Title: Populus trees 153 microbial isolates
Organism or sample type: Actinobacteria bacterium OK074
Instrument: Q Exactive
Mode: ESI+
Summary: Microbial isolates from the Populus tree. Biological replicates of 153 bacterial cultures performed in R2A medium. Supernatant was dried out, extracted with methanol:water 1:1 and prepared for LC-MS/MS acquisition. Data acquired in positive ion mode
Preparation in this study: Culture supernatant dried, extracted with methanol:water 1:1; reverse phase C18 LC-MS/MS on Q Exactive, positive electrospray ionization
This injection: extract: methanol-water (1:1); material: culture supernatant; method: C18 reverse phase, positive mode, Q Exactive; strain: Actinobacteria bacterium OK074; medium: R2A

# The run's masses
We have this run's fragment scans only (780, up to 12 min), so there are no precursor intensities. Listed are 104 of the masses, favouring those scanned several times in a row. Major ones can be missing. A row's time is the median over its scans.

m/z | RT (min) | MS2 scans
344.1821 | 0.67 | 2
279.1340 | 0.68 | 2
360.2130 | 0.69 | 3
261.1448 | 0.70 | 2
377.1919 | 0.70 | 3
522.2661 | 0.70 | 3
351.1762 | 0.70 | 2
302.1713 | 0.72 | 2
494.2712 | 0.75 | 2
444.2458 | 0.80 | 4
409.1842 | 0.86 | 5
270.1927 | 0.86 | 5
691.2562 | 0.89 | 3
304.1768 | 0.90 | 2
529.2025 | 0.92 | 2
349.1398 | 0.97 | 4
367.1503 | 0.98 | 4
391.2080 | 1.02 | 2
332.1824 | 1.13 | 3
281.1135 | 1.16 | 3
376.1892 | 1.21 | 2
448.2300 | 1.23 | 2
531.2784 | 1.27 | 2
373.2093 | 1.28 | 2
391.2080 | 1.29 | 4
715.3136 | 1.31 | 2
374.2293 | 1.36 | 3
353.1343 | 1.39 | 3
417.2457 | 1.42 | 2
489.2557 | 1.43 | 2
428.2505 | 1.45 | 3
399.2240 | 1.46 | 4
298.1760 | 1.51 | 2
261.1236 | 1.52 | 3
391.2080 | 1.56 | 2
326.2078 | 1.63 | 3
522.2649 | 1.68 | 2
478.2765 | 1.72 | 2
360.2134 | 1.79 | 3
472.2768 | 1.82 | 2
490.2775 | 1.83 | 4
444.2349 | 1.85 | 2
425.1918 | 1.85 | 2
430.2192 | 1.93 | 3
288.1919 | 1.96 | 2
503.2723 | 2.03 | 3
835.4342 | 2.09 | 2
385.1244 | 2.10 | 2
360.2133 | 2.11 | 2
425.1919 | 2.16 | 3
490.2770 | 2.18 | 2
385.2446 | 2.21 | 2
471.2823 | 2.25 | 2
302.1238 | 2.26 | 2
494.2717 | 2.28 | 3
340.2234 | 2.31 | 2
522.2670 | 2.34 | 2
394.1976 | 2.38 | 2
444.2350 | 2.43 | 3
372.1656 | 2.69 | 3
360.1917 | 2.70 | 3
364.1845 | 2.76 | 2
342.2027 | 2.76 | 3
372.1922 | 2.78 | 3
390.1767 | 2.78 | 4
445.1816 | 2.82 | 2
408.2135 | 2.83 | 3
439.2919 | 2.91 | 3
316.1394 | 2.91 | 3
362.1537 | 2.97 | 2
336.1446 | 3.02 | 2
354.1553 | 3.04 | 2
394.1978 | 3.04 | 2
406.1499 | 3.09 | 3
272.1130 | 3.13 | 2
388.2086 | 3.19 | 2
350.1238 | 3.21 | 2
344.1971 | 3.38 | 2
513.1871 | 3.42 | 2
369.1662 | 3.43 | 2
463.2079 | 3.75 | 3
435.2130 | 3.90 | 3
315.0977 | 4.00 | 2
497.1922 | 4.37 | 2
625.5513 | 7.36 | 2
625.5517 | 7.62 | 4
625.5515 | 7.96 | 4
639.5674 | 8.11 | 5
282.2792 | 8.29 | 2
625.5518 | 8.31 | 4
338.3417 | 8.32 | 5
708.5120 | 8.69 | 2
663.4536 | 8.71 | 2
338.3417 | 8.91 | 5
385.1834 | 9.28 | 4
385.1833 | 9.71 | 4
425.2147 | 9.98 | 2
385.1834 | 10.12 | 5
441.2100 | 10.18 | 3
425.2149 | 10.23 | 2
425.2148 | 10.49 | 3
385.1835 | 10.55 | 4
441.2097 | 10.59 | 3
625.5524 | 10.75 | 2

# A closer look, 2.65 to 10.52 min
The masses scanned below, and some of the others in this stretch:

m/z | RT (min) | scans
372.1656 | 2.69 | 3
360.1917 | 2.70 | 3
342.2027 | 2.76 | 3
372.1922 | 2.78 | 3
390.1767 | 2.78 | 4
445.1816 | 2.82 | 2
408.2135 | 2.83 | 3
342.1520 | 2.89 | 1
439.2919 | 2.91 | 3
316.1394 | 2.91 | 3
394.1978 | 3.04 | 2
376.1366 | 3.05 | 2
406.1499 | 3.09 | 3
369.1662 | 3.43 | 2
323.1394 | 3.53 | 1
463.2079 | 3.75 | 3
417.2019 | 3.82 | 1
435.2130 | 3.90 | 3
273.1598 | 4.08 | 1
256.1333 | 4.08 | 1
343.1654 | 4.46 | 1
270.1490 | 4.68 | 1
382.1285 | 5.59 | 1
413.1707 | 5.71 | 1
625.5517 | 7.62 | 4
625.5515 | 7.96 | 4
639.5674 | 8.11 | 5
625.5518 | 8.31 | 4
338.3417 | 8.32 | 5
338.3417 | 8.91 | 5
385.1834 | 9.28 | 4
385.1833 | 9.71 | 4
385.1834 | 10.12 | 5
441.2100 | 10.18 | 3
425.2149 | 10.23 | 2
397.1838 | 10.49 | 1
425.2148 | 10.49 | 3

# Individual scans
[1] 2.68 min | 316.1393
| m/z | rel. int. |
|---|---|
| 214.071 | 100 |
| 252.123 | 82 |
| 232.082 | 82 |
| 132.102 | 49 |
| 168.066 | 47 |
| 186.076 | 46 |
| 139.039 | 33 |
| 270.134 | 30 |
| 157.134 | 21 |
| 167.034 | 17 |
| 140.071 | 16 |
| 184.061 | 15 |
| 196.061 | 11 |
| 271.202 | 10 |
Ion C14H22NO7+, likely [M+H]+ of C14H21NO7; structure open. Class: Carboxylic acids and derivatives.
Peak formulas, by exact mass: 132.102 C6H14NO2+; 139.039 C7H7O3+; 140.071 C7H10NO2+; 167.034 C8H7O4+; 168.066 C8H10NO3+; 184.061 C8H10NO4+; 186.076 C8H12NO4+; 196.061 C9H10NO4+; 214.071 C9H12NO5+; 232.082 C9H14NO6+; 252.123 C13H18NO4+; 270.134 C13H20NO5+

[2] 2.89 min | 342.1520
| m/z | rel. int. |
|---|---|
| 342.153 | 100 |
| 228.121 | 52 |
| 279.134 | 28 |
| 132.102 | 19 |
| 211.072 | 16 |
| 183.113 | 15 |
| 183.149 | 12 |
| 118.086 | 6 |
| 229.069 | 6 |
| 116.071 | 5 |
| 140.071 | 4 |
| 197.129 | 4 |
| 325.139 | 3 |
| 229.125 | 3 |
Ion C14H25NNaO7+, likely [M+Na]+ of C14H25NO7; structure open. Class: Carboxylic acids and derivatives. Another ion of the same compound would help confirm this.
Peak formulas, by exact mass: 116.071 C5H10NO2+; 118.086 C5H12NO2+; 132.102 C6H14NO2+; 140.071 C7H10NO2+; 228.121 C9H19NNaO4+; 229.069 C8H14NaO6+; 342.153 C14H25NNaO7+ precursor

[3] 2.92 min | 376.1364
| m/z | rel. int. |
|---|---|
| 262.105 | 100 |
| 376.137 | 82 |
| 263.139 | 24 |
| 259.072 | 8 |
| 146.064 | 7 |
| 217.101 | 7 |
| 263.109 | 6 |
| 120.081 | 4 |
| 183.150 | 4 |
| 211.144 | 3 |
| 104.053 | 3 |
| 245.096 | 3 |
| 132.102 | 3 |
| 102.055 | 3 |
Ion C17H23NNaO7+, likely [M+Na]+ of C17H23NO7; structure open. Class: Carboxylic acids and derivatives. Another ion of the same compound would help confirm this.
Peak formulas, by exact mass: 262.105 C12H17NNaO4+; 376.137 C17H23NNaO7+ precursor

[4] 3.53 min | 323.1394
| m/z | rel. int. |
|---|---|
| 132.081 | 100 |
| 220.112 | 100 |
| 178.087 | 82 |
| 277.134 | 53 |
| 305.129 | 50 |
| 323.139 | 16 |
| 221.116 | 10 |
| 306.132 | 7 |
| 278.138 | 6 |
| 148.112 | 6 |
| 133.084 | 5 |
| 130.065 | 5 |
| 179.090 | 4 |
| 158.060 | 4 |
Ion C19H19N2O3+, likely [M+H]+ of C19H18N2O3; structure open.
Peak formulas, by exact mass: 130.065 C9H8N+; 132.081 C9H10N+; 148.112 C10H14N+; 178.087 C10H12NO2+; 220.112 C16H14N+; 277.134 C18H17N2O+; 305.129 C19H17N2O2+; 323.139 C19H19N2O3+ precursor
Candidates for C19H18N2O3 [M+H]+, with the chance of each: O=C(CNC(Cc1ccccc1)C(=O)O)c1c[nH]c2ccccc12 (in silico) (0.19); none of these (0.81)

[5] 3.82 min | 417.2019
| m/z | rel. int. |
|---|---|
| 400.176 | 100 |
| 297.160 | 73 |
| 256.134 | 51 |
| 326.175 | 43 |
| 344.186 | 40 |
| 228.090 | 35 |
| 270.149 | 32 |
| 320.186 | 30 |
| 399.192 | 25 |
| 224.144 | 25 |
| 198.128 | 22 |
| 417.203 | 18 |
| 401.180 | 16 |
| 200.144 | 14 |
Tentative composition C22H29N2O6+. Another ion of the same compound would help confirm this.
Peak formulas, by exact mass: 198.128 C14H16N+; 200.144 C14H18N+; 224.144 C16H18N+; 228.090 C13H12N2O2+•; 256.134 C16H18NO2+; 270.149 C17H20NO2+; 297.160 C18H21N2O2+; 320.186 C18H26NO4+; 326.175 C20H24NO3+; 344.186 C20H26NO4+; 399.192 C22H27N2O5+; 400.176 C22H26NO6+; 417.203 C22H29N2O6+ precursor

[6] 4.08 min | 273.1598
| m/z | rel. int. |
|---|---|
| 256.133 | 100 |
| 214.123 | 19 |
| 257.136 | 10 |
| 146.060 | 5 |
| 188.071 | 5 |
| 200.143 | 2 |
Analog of Tryptophan butyl ester (CCCCOC(=O)C(N)Cc1c[nH]c2ccccc12); mass difference +12.0000, +C. So [M+H]+ of C16H20N2O2. Treat the relationship as a lead only.
Peak formulas, by exact mass: 146.060 C9H8NO+; 188.071 C11H10NO2+; 214.123 C14H16NO+; 256.133 C16H18NO2+

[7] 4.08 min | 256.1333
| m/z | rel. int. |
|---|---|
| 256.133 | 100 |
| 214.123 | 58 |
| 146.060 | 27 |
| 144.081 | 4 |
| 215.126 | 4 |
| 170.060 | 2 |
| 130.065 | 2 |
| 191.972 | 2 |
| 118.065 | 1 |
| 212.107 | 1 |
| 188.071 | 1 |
Comes out with scan 6, and the two masses fit one molecule, C16H20N2O2, as [M+H]+ there and [M+H-NH3]+ here. So this ion is probably C16H18NO2+.
Peak formulas, by exact mass: 144.081 C10H10N+; 146.060 C9H8NO+; 170.060 C11H8NO+; 214.123 C14H16NO+; 256.133 C16H18NO2+ precursor

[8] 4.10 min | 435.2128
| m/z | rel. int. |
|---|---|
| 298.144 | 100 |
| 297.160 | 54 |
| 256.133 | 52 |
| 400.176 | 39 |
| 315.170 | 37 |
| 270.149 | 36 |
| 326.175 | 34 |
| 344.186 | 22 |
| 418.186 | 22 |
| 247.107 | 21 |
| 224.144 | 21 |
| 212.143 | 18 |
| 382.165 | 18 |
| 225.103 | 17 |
Ion C22H31N2O7+, likely [M+H]+ of C22H30N2O7; structure open.
Peak formulas, by exact mass: 212.143 C15H18N+; 224.144 C16H18N+; 225.103 C14H13N2O+; 247.107 C13H15N2O3+; 256.133 C16H18NO2+; 270.149 C17H20NO2+; 297.160 C18H21N2O2+; 298.144 C18H20NO3+; 315.170 C18H23N2O3+; 326.175 C20H24NO3+; 344.186 C20H26NO4+; 382.165 C22H24NO5+; 400.176 C22H26NO6+; 418.186 C22H28NO7+

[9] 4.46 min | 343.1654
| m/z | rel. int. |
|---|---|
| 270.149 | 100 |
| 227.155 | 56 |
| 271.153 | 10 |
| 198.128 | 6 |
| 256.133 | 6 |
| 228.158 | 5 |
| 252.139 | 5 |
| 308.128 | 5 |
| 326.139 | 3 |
Ion C19H23N2O4+, likely [M+H]+ of C19H22N2O4; structure open. Class: Harmala alkaloids.
Peak formulas, by exact mass: 198.128 C14H16N+; 227.155 C15H19N2+; 252.139 C17H18NO+; 256.133 C16H18NO2+; 270.149 C17H20NO2+; 308.128 C19H18NO3+

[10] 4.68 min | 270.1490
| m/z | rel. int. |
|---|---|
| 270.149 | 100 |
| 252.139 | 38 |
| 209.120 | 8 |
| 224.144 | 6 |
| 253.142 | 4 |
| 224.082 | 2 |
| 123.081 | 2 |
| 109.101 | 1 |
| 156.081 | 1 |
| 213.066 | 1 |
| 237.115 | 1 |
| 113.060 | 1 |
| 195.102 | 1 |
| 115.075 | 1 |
Ion C17H20NO2+, likely [M+H]+ of C17H19NO2; structure open.
Peak formulas, by exact mass: 123.081 C8H11O+; 209.120 C15H15N+•; 224.144 C16H18N+; 252.139 C17H18NO+; 270.149 C17H20NO2+ precursor

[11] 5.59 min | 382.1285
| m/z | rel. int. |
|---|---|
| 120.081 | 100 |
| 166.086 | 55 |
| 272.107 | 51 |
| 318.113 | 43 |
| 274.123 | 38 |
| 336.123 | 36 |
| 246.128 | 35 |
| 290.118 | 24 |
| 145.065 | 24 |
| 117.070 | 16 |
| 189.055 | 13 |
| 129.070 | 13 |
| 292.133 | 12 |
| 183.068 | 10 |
Ion formula C21H20NO6+; adduct and structure open.
Peak formulas, by exact mass: 117.070 C9H9+; 129.070 C10H9+; 145.065 C10H9O+; 166.086 C9H12NO2+; 183.068 C12H9NO+•; 189.055 C11H9O3+; 246.128 C18H16N+; 272.107 C19H14NO+; 274.123 C19H16NO+; 290.118 C19H16NO2+; 292.133 C19H18NO2+; 318.113 C20H16NO3+; 336.123 C20H18NO4+

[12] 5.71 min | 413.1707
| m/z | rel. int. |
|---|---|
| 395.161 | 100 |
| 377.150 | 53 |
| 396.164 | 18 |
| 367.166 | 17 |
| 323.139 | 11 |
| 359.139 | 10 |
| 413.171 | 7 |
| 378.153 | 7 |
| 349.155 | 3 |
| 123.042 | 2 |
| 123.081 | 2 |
Ion C22H25N2O6+, likely [M+H]+ of C22H24N2O6; structure open.
Peak formulas, by exact mass: 323.139 C19H19N2O3+; 359.139 C22H19N2O3+; 367.166 C21H23N2O4+; 377.150 C22H21N2O4+; 395.161 C22H23N2O5+; 413.171 C22H25N2O6+ precursor

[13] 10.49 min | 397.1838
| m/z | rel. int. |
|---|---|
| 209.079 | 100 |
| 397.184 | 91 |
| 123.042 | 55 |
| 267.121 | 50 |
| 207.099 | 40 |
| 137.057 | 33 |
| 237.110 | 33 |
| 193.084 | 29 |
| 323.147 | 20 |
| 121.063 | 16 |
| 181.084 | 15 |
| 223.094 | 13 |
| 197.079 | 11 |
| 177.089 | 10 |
Ion C18H30NaO8+, likely [M+Na]+ of C18H30O8; structure open.
Peak formulas, by exact mass: 121.063 C6H10NaO+; 123.042 C5H8NaO2+; 137.057 C6H10NaO2+; 177.089 C9H14NaO2+; 181.084 C8H14NaO3+; 193.084 C9H14NaO3+; 197.079 C8H14NaO4+; 207.099 C10H16NaO3+; 209.079 C9H14NaO4+; 223.094 C10H16NaO4+; 237.110 C11H18NaO4+; 267.121 C12H20NaO5+; 323.147 C15H24NaO6+; 397.184 C18H30NaO8+ precursor

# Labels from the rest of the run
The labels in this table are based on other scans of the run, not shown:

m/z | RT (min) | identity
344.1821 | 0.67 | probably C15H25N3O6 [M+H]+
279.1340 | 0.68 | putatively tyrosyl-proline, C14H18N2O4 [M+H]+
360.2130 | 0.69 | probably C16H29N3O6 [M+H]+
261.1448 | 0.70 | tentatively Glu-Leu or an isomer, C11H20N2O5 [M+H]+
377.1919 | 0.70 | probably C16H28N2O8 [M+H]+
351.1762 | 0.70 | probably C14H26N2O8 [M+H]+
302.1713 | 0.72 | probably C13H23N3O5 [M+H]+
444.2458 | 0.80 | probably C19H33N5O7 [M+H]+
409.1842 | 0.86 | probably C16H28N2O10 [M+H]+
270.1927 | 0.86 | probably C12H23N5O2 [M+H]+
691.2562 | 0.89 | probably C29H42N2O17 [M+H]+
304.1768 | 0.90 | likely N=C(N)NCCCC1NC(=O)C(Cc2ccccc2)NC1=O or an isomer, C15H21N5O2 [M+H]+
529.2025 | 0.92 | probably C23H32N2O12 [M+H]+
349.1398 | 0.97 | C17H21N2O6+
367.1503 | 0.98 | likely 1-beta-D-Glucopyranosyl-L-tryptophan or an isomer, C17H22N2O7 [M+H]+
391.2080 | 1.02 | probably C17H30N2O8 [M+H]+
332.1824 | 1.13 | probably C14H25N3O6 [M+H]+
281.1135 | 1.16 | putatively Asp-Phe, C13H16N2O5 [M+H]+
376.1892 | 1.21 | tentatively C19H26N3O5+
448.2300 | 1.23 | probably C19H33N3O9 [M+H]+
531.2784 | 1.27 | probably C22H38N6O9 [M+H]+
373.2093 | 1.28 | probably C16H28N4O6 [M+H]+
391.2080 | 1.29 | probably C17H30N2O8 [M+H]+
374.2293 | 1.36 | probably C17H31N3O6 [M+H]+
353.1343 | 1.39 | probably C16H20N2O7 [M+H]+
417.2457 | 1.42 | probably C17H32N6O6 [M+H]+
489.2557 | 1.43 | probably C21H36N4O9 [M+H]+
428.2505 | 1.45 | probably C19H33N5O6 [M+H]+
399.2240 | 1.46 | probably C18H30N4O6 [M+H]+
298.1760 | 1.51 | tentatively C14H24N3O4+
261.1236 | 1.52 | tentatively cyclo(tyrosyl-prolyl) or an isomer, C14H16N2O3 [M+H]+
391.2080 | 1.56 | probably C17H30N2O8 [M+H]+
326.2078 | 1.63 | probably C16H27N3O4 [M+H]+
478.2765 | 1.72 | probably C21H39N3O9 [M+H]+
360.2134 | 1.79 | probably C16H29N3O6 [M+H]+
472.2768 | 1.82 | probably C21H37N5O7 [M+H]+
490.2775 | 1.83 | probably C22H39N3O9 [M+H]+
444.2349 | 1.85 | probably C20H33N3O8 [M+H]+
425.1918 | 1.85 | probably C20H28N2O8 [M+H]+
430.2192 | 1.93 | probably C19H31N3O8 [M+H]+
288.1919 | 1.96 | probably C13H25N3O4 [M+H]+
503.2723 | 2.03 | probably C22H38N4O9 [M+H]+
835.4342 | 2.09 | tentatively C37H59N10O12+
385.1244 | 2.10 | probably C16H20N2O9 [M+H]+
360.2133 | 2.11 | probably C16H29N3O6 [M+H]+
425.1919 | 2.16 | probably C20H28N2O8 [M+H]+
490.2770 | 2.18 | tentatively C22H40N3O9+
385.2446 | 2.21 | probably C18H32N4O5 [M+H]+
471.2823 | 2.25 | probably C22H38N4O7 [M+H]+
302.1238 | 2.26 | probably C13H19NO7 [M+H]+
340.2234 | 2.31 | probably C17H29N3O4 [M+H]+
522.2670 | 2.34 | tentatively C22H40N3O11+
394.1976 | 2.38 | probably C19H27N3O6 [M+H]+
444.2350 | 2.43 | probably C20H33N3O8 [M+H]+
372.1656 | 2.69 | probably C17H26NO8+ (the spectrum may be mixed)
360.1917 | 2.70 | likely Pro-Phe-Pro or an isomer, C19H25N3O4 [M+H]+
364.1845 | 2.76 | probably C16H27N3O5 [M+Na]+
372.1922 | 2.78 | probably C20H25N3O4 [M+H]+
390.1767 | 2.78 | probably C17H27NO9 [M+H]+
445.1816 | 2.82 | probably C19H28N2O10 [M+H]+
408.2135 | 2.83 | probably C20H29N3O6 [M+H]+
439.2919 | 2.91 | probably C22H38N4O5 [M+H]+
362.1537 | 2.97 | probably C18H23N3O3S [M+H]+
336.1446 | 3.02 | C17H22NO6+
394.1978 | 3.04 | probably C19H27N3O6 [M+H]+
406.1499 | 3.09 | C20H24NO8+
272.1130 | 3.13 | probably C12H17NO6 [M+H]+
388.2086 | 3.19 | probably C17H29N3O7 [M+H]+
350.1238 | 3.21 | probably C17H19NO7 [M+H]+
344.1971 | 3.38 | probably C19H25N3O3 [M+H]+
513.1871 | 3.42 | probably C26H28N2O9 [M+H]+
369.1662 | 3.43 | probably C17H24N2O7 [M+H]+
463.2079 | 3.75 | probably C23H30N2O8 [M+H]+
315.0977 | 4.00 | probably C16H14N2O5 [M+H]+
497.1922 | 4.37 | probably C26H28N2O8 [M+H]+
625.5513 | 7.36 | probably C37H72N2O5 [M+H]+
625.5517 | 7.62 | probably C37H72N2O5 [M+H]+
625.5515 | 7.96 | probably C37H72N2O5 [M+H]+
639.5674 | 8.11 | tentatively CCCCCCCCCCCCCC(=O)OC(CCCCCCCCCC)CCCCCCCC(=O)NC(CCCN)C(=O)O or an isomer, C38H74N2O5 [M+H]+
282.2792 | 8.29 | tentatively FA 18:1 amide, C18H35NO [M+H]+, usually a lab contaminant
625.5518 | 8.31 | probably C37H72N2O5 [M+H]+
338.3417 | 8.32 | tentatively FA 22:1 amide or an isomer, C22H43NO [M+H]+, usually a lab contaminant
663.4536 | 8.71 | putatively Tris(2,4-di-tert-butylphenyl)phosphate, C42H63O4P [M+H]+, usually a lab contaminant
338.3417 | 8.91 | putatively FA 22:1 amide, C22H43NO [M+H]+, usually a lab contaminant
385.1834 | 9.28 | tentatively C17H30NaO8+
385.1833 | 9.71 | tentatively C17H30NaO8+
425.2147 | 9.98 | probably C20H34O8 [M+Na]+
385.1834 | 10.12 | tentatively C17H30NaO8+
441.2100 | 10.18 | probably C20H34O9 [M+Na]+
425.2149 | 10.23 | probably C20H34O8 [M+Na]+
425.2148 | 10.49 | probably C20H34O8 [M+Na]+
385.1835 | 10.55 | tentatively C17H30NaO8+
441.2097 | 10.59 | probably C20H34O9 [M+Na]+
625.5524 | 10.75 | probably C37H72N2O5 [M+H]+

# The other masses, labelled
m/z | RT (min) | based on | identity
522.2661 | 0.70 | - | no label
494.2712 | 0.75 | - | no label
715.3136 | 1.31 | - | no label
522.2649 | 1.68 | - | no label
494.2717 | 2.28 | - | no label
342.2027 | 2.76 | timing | probably [M+H]+ of the molecule that gives 364.1845 (C16H27N3O5)
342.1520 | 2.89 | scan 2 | probably C14H25NO7 [M+Na]+
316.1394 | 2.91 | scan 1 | probably C14H21NO7 [M+H]+
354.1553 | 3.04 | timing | probably [M+H]+ of the molecule that gives 376.1366 (C17H23NO7)
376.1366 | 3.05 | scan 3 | probably C17H23NO7 [M+Na]+
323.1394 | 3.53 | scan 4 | probably C19H18N2O3 [M+H]+
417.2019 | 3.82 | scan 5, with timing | probably [M+H-H2O]+ of the molecule that gives 435.2130 (C22H30N2O7)
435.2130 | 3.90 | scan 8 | probably C22H30N2O7 [M+H]+
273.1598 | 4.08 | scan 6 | probably C16H20N2O2 [M+H]+
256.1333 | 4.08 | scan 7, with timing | probably [M+H-NH3]+ of the molecule that gives 273.1598 (C16H20N2O2)
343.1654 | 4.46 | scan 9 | probably C19H22N2O4 [M+H]+
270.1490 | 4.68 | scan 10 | probably C17H19NO2 [M+H]+
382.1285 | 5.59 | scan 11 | C21H20NO6+
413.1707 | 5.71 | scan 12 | probably C22H24N2O6 [M+H]+
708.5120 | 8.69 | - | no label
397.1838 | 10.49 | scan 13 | probably C18H30O8 [M+Na]+

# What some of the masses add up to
- At 2.76 min, 2 masses probably come from one molecule, C16H27N3O5: 364.1845 [M+Na]+ and 342.2027 [M+H]+.
- At 3.05 min, 2 masses probably come from one molecule, C17H23NO7: 376.1366 [M+Na]+ and 354.1553 [M+H]+.
- At 3.90 min, 2 masses probably come from one molecule, C22H30N2O7: 435.2130 [M+H]+ and 417.2019 [M+H-H2O]+.
- At 4.08 min, 2 masses probably come from one molecule, C16H20N2O2: 273.1598 [M+H]+ and 256.1333 [M+H-NH3]+.